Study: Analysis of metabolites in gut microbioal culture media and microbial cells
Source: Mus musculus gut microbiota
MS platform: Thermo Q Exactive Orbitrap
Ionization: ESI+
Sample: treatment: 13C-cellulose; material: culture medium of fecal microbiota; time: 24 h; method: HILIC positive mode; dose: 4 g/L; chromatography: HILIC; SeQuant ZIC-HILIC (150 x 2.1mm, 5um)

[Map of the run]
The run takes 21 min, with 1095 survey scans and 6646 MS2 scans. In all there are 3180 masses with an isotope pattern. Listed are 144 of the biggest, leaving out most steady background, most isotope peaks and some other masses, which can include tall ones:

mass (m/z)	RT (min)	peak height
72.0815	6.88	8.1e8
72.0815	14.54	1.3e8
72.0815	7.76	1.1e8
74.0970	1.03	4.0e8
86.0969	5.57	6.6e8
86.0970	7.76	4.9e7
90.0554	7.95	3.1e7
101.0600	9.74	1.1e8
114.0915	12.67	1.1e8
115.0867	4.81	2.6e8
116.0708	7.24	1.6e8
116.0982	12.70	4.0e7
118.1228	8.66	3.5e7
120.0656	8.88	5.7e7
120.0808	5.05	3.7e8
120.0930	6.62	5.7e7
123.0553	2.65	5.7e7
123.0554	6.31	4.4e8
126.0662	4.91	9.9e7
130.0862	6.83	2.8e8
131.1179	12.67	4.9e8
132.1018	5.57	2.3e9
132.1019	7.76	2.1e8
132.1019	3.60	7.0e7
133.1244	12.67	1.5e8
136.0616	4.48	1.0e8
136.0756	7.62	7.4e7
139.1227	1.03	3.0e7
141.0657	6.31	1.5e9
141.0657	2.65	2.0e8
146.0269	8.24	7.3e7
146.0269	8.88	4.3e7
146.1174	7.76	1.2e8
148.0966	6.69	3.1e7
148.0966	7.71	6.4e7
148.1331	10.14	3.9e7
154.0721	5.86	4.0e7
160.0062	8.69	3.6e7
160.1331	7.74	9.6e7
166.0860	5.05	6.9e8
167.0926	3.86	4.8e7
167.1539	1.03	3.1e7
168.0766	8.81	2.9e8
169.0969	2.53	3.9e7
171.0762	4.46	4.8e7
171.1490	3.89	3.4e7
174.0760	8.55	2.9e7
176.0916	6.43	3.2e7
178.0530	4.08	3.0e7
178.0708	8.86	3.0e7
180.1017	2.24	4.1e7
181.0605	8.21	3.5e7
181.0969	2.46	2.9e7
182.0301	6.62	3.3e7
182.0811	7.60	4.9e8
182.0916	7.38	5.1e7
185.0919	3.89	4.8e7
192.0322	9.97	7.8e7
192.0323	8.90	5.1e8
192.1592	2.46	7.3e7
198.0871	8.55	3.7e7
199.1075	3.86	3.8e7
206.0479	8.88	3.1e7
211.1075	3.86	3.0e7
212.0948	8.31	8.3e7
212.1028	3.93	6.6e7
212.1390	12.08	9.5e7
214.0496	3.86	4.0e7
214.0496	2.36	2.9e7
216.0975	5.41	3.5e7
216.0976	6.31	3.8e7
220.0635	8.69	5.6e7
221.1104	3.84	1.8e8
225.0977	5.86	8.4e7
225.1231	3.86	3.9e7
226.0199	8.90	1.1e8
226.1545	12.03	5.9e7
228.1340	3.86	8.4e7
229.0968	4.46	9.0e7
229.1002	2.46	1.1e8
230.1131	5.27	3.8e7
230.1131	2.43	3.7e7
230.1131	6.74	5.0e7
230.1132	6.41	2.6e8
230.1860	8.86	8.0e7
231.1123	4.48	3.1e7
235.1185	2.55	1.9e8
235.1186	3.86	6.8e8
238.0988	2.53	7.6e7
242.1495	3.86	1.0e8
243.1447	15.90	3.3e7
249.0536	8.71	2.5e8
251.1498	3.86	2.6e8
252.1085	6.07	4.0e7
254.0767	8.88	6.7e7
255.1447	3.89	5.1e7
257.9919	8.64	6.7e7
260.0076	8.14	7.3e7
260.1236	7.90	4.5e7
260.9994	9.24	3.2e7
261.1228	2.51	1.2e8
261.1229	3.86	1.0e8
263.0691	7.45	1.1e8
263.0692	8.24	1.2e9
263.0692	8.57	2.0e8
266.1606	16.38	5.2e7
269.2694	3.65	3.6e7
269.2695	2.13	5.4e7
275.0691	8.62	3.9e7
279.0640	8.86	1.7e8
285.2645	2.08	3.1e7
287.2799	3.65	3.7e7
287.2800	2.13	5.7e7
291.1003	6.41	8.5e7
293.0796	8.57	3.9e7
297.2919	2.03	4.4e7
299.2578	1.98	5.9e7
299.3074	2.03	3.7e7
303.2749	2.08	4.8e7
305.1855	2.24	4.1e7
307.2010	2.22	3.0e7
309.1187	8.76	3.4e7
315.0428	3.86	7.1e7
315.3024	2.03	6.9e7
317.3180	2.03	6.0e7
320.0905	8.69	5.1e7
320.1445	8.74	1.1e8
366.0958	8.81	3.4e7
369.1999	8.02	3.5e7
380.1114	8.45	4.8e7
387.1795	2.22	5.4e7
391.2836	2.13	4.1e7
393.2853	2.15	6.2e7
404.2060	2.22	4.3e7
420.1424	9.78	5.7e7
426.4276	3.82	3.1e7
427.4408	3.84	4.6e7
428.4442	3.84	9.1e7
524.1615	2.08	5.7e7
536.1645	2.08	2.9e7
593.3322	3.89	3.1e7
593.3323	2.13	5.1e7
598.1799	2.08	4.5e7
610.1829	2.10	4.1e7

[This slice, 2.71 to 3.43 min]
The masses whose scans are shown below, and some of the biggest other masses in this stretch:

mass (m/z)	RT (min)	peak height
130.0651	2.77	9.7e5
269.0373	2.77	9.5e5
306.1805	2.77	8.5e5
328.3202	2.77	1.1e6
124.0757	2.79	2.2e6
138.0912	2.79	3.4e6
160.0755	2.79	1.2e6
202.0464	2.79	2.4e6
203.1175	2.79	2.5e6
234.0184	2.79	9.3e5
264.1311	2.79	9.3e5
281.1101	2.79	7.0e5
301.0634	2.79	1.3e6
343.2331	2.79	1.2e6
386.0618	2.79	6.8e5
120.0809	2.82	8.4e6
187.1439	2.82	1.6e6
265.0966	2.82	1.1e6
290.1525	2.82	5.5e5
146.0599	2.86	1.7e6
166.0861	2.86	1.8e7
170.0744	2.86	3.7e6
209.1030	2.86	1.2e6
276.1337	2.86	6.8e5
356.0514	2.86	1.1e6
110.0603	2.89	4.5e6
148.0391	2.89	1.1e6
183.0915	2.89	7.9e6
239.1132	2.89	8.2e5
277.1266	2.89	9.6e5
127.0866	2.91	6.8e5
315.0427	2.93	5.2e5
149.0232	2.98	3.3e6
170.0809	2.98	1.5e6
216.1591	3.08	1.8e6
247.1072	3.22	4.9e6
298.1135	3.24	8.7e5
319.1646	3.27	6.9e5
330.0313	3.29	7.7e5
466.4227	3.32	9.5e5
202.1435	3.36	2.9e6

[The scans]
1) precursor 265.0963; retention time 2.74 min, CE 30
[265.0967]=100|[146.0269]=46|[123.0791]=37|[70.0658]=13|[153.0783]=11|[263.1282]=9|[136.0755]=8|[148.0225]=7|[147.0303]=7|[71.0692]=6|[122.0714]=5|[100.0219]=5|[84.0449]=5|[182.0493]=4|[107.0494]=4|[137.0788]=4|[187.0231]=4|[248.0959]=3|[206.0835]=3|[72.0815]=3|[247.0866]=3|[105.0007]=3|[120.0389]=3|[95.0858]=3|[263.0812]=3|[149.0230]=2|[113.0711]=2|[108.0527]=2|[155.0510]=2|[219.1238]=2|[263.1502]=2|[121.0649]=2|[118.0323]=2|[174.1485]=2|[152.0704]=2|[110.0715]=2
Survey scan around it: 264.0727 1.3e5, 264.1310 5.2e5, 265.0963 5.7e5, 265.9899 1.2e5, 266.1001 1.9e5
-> By mass alone: 122.0714 C6H8N3+, 113.0711 C5H9N2O+, 95.0858 C7H11+, 84.0449 C4H6NO+, 72.0815 C4H10N+, 70.0658 C4H8N+.

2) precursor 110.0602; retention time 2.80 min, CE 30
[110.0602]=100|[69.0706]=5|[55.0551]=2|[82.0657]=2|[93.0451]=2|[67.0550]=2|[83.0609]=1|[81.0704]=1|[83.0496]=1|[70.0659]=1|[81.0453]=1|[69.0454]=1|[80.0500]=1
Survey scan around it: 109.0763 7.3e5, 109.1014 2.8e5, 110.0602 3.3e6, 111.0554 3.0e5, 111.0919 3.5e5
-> Ion C6H8NO+, likely [M+H]+ of C6H7NO; structure open.

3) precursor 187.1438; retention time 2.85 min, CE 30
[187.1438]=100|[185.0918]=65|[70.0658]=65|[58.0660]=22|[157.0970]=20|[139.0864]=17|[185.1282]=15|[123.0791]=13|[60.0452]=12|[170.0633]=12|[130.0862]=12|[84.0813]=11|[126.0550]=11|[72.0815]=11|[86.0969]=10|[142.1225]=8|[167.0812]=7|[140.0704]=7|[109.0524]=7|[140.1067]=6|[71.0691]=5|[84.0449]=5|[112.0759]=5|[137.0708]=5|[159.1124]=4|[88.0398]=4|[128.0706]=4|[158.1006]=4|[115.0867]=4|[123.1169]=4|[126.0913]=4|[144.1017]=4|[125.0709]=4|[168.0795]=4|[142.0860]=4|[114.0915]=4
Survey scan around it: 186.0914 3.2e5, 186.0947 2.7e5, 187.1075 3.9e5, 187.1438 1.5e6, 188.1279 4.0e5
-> Ion C9H19N2O2+, likely [M+H]+ of C9H18N2O2; structure open. (p = 0.78).
Assigned peaks:
58.0660 = C3H8N+
60.0452 = C2H6NO+
70.0658 = C4H8N+
72.0815 = C4H10N+
84.0449 = C4H6NO+
84.0813 = C5H10N+
86.0969 = C5H12N+
88.0398 = C3H6NO2+
109.0524 = C6H7NO+•
112.0759 = C6H10NO+
114.0915 = C6H12NO+
115.0867 = C5H11N2O+
125.0709 = C6H9N2O+
126.0913 = C7H12NO+
128.0706 = C6H10NO2+
130.0862 = C6H12NO2+
139.0864 = C7H11N2O+
140.1067 = C8H14NO+
142.0860 = C7H12NO2+
142.1225 = C8H16NO+
144.1017 = C7H14NO2+
157.0970 = C7H13N2O2+
159.1124 = C7H15N2O2+
187.1438 = C9H19N2O2+ precursor

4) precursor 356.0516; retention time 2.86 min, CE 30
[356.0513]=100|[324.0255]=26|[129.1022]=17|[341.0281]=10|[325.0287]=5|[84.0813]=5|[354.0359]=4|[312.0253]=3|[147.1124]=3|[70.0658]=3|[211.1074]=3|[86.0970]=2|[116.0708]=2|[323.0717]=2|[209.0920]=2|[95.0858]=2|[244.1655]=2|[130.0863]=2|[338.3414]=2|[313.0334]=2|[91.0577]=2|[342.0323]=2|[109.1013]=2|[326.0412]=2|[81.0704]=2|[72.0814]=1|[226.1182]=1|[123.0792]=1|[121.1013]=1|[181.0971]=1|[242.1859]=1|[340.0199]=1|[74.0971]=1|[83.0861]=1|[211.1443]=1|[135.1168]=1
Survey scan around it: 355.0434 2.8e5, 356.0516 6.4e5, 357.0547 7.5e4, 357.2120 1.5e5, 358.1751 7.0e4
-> Precursor loses CH4O to 324.0255. By mass alone: 147.1124 C6H15N2O2+, 116.0708 C5H10NO2+, 109.1013 C8H13+, 95.0858 C7H11+, 86.0970 C5H12N+, 84.0813 C5H10N+, 81.0704 C6H9+, 72.0814 C4H10N+, 70.0658 C4H8N+. Formula candidates: C11H15N3NaO7S+, score 0.10.

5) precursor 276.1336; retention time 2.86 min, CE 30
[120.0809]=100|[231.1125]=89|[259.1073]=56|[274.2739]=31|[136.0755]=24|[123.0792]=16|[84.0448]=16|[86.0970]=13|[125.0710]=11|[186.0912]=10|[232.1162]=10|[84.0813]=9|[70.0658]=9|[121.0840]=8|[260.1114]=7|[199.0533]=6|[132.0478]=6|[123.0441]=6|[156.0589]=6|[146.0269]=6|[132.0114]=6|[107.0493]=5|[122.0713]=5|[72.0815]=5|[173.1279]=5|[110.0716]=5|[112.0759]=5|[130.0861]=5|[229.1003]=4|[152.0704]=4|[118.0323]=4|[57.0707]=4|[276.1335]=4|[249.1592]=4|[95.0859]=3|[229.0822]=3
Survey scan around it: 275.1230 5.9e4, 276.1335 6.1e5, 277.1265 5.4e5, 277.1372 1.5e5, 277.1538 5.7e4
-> Tentative composition C14H18N3O3+. (p = 0.79).
Assigned peaks:
70.0658 = C4H8N+
72.0815 = C4H10N+
84.0448 = C4H6NO+
84.0813 = C5H10N+
86.0970 = C5H12N+
107.0493 = C7H7O+
110.0716 = C5H8N3+
112.0759 = C6H10NO+
120.0809 = C8H10N+
122.0713 = C6H8N3+
123.0441 = C7H7O2+
123.0792 = C6H9N3+•
125.0710 = C6H9N2O+
130.0861 = C6H12NO2+
136.0755 = C8H10NO+
152.0704 = C8H10NO2+
186.0912 = C12H12NO+
231.1125 = C13H15N2O2+
259.1073 = C14H15N2O3+
276.1335 = C14H18N3O3+ precursor

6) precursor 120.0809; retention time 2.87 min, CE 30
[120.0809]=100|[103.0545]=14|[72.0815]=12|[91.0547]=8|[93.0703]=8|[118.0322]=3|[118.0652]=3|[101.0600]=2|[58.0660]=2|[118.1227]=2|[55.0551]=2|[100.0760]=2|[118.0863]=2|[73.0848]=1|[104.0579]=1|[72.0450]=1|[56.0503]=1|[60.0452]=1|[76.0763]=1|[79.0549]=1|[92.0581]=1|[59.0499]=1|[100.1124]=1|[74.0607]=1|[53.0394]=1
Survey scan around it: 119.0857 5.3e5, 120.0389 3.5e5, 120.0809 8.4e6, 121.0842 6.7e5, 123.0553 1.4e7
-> The ion is C8H10N+. (p = 0.99).
Assigned peaks:
55.0551 = C4H7+
56.0503 = C3H6N+
79.0549 = C6H7+
91.0547 = C7H7+
93.0703 = C7H9+
103.0545 = C8H7+
120.0809 = C8H10N+ precursor

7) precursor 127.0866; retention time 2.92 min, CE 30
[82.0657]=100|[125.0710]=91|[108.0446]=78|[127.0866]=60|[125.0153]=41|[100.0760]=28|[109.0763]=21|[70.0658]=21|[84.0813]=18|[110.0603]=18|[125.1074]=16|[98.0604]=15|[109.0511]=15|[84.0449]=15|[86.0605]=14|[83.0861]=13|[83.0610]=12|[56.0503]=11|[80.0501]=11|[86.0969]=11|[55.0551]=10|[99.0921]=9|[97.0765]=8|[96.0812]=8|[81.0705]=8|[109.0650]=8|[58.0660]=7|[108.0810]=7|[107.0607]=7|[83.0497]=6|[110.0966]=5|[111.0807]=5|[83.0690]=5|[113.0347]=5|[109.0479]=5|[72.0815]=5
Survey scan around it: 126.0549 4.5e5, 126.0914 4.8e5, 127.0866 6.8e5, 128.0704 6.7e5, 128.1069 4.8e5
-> Appears at about the same time as scan 2, and the two masses fit one molecule, C6H7NO, as [M+H]+ there and [M+NH4]+ here. That would make the ion C6H11N2O+.
Assigned peaks:
55.0551 = C4H7+
56.0503 = C3H6N+
58.0660 = C3H8N+
70.0658 = C4H8N+
72.0815 = C4H10N+
80.0501 = C5H6N+
82.0657 = C5H8N+
83.0497 = C5H7O+
83.0610 = C4H7N2+
84.0449 = C4H6NO+
84.0813 = C5H10N+
86.0605 = C4H8NO+
97.0765 = C5H9N2+
98.0604 = C5H8NO+
99.0921 = C5H11N2+
100.0760 = C5H10NO+
109.0763 = C6H9N2+
110.0603 = C6H8NO+
127.0866 = C6H11N2O+ precursor

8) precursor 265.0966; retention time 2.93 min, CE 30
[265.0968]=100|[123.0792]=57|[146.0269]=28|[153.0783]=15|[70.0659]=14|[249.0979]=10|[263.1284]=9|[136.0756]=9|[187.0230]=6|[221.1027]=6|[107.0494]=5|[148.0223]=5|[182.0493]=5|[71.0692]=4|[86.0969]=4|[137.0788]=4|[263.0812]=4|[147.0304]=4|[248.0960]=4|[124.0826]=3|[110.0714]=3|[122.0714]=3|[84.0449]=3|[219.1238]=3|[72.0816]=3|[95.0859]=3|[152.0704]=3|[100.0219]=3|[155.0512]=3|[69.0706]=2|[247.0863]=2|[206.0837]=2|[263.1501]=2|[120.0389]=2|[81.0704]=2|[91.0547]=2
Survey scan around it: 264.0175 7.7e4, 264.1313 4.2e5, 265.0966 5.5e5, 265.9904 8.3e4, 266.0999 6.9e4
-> Formula candidates: C8H17N4O4S+, score 0.68. If right, neutral C8H16N4O4S, [M+H]+. If C8H17N4O4S+: assigned product ions: 247.0863 C8H15N4O3S+, 182.0493 C5H12NO4S+, 153.0783 C6H9N4O+, 146.0269 C5H8NO2S+, 122.0714 C6H8N3+, 110.0714 C5H8N3+, 100.0219 C4H6NS+, 86.0969 C5H12N+, 84.0449 C4H6NO+, 72.0816 C4H10N+, 70.0659 C4H8N+, 69.0706 C5H9+.

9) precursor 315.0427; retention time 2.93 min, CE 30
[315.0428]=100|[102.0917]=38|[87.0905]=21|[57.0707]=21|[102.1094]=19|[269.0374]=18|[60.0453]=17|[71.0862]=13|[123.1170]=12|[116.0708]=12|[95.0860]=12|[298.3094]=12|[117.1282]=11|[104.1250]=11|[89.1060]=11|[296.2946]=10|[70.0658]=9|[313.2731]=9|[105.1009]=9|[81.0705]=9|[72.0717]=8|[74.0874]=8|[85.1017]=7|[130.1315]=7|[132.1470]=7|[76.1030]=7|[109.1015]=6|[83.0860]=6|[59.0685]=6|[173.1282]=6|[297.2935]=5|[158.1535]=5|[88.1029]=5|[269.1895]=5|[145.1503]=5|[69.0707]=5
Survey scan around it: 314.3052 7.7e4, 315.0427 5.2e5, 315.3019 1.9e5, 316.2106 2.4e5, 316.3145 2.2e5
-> Precursor loses CH2O2 to 269.0374. By mass alone: 109.1015 C8H13+, 102.0917 C5H12NO+, 95.0860 C7H11+, 85.1017 C6H13+, 83.0860 C6H11+, 81.0705 C6H9+, 71.0862 C5H11+, 70.0658 C4H8N+, 69.0707 C5H9+, 60.0453 C2H6NO+, 57.0707 C4H9+.

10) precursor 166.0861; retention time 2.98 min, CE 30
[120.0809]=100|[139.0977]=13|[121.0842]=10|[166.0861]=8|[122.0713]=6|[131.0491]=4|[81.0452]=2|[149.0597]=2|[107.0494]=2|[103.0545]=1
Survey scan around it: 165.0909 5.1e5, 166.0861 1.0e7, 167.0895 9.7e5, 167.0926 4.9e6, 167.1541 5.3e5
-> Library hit: Phenylalanine; C9H11NO2; [M+H]+; C(N)(Cc1ccccc1)C(=O)O. No standard was run, so an isomer is possible.
Assigned peaks:
103.0545 = C8H7+
107.0494 = C7H7O+
120.0809 = C8H10N+
131.0491 = C9H7O+
149.0597 = C9H9O2+
166.0861 = C9H12NO2+ precursor

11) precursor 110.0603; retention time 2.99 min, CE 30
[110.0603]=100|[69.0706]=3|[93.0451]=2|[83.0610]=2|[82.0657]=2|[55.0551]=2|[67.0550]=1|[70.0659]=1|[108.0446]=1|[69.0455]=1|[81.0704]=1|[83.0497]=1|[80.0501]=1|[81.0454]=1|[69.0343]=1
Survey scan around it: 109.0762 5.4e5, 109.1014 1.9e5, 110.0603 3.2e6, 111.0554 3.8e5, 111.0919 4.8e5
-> Ion C6H8NO+, likely [M+H]+ of C6H7NO; structure open.

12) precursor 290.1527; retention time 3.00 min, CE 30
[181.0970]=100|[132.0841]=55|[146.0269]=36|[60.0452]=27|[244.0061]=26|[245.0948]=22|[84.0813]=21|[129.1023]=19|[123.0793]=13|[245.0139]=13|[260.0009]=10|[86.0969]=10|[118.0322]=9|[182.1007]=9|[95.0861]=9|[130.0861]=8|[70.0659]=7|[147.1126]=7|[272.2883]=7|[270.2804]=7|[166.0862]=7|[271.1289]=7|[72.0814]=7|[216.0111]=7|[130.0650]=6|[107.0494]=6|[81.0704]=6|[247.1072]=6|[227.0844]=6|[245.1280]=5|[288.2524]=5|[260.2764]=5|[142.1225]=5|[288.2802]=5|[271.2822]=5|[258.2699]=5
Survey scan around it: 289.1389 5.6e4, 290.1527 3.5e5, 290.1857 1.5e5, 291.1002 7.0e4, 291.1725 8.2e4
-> Precursor loses C2H7N to 245.0948. By mass alone: 147.1126 C6H15N2O2+, 130.0650 C9H8N+, 95.0861 C7H11+, 86.0969 C5H12N+, 84.0813 C5H10N+, 81.0704 C6H9+, 72.0814 C4H10N+, 70.0659 C4H8N+, 60.0452 C2H6NO+. Formula candidates: C12H24N3O3S+, score 0.26.

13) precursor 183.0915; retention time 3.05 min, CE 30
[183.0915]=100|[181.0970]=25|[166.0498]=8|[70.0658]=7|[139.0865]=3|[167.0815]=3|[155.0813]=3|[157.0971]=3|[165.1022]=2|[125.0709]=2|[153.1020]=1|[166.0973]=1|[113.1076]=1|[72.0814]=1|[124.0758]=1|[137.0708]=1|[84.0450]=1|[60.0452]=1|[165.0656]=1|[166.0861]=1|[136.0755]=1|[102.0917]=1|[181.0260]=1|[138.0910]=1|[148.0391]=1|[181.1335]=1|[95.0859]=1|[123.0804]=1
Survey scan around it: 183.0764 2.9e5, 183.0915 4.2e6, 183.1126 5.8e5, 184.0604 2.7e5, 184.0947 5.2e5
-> Unknown.

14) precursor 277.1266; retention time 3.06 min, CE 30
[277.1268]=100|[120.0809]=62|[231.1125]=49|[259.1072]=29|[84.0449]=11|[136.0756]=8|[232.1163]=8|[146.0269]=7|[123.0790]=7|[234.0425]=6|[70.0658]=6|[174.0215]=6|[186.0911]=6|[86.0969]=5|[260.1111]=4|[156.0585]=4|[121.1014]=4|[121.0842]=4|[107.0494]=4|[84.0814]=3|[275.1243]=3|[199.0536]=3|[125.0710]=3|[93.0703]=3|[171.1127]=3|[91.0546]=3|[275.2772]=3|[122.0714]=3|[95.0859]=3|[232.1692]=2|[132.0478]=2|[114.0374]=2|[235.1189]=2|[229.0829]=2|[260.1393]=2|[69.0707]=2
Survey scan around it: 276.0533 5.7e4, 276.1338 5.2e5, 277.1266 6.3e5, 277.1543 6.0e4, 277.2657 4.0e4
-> The ion is C11H18N4NaO3+. This ion alone may not settle the call.

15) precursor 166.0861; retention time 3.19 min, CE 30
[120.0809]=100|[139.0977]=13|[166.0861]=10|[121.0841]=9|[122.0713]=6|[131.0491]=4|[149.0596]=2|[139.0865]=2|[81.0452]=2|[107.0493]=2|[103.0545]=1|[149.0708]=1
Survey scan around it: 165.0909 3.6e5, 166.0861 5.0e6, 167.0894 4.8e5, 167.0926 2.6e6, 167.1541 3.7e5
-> Phenylalanine, C9H11NO2, [M+H]+, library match (level 2). SMILES NC(Cc1ccccc1)C(=O)O A positional isomer or stereoisomer could give the same spectrum.
Assigned peaks:
103.0545 = C8H7+
107.0493 = C7H7O+
120.0809 = C8H10N+
131.0491 = C9H7O+
149.0596 = C9H9O2+
166.0861 = C9H12NO2+ precursor

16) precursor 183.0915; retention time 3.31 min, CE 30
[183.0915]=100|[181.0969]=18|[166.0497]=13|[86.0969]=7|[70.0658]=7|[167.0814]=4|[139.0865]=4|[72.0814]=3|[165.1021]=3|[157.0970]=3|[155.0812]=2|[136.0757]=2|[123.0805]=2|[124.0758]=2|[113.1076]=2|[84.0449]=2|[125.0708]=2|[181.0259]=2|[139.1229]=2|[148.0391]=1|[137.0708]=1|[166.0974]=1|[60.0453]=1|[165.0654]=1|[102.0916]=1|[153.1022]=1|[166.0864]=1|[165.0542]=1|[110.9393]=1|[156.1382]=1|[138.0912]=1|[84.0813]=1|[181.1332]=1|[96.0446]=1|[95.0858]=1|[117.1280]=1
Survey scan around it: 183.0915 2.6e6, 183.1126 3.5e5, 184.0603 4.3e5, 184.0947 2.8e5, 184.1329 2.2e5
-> Tentative composition C12H11N2+. The call may need more than this one scan.

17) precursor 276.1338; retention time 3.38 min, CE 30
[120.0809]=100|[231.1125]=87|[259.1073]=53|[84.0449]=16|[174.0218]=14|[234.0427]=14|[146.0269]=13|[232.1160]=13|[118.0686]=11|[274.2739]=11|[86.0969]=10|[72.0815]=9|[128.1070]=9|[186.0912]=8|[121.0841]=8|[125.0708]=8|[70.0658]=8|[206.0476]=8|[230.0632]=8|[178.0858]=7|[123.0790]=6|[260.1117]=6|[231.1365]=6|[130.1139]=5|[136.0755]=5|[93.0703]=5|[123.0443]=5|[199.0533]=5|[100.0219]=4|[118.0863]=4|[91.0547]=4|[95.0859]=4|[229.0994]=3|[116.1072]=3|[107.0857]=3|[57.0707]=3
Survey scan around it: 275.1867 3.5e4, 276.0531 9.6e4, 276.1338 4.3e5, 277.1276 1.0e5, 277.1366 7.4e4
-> Tentative composition C14H18N3O3+. (p = 0.79).
Assigned peaks:
70.0658 = C4H8N+
72.0815 = C4H10N+
84.0449 = C4H6NO+
86.0969 = C5H12N+
93.0703 = C7H9+
120.0809 = C8H10N+
123.0443 = C7H7O2+
125.0708 = C6H9N2O+
128.1070 = C7H14NO+
136.0755 = C8H10NO+
178.0858 = C10H12NO2+
186.0912 = C12H12NO+
231.1125 = C13H15N2O2+
259.1073 = C14H15N2O3+

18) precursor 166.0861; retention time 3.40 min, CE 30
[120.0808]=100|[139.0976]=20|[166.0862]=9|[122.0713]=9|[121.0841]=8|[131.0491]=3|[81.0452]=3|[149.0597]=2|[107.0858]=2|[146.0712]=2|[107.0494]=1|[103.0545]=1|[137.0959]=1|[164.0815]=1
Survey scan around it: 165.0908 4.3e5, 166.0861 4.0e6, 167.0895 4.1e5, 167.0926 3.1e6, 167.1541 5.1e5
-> [M+H]+ of C9H11NO2: Phenylalanine, NC(Cc1ccccc1)C(=O)O. (p = 0.90).
Assigned peaks:
120.0808 = C8H10N+ phenylalanine immonium
166.0862 = C9H12NO2+ precursor
Possible structures for C9H11NO2 [M+H]+ (probability):
Phenylalanine, NC(Cc1ccccc1)C(=O)O 0.90
other 0.10

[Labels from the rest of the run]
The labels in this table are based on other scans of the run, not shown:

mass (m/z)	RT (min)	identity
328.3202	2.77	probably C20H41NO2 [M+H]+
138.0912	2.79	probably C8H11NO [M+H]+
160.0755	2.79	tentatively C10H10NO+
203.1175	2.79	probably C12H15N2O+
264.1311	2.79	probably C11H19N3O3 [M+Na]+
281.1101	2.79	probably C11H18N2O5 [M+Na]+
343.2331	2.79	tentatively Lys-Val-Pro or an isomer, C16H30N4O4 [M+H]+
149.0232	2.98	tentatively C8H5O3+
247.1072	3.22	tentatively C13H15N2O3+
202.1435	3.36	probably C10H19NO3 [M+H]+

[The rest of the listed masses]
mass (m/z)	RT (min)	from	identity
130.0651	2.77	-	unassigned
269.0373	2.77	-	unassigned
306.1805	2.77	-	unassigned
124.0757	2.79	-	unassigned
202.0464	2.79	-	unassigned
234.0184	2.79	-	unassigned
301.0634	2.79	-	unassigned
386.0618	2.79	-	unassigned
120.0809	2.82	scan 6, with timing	C8H10N+, probably an in-source fragment of the molecule that gives 166.0861 (putatively Phenylalanine)
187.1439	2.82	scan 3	probably C9H18N2O2 [M+H]+
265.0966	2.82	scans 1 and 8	unassigned
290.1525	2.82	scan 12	unassigned
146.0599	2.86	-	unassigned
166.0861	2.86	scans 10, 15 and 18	putatively Phenylalanine, C9H11NO2 [M+H]+
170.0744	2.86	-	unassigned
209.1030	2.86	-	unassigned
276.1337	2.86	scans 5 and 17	tentatively C14H18N3O3+
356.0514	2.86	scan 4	unassigned
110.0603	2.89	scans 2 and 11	probably C6H7NO [M+H]+
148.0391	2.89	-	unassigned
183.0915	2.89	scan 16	tentatively C12H11N2+
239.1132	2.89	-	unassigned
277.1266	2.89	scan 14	probably C11H18N4NaO3+
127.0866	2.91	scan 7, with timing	probably [M+NH4]+ of the molecule that gives 110.0603 (C6H7NO)
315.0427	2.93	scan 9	unassigned
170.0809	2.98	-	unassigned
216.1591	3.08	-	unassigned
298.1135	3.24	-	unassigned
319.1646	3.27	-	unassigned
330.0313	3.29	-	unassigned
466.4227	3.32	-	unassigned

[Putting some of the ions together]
- At 2.86 min, 2 masses probably come from one molecule, putatively Phenylalanine (C9H11NO2): 166.0861 [M+H]+ and 120.0809 fragment.
- At 2.89 min, 2 masses probably come from one molecule, C6H7NO: 110.0603 [M+H]+ and 127.0866 [M+NH4]+.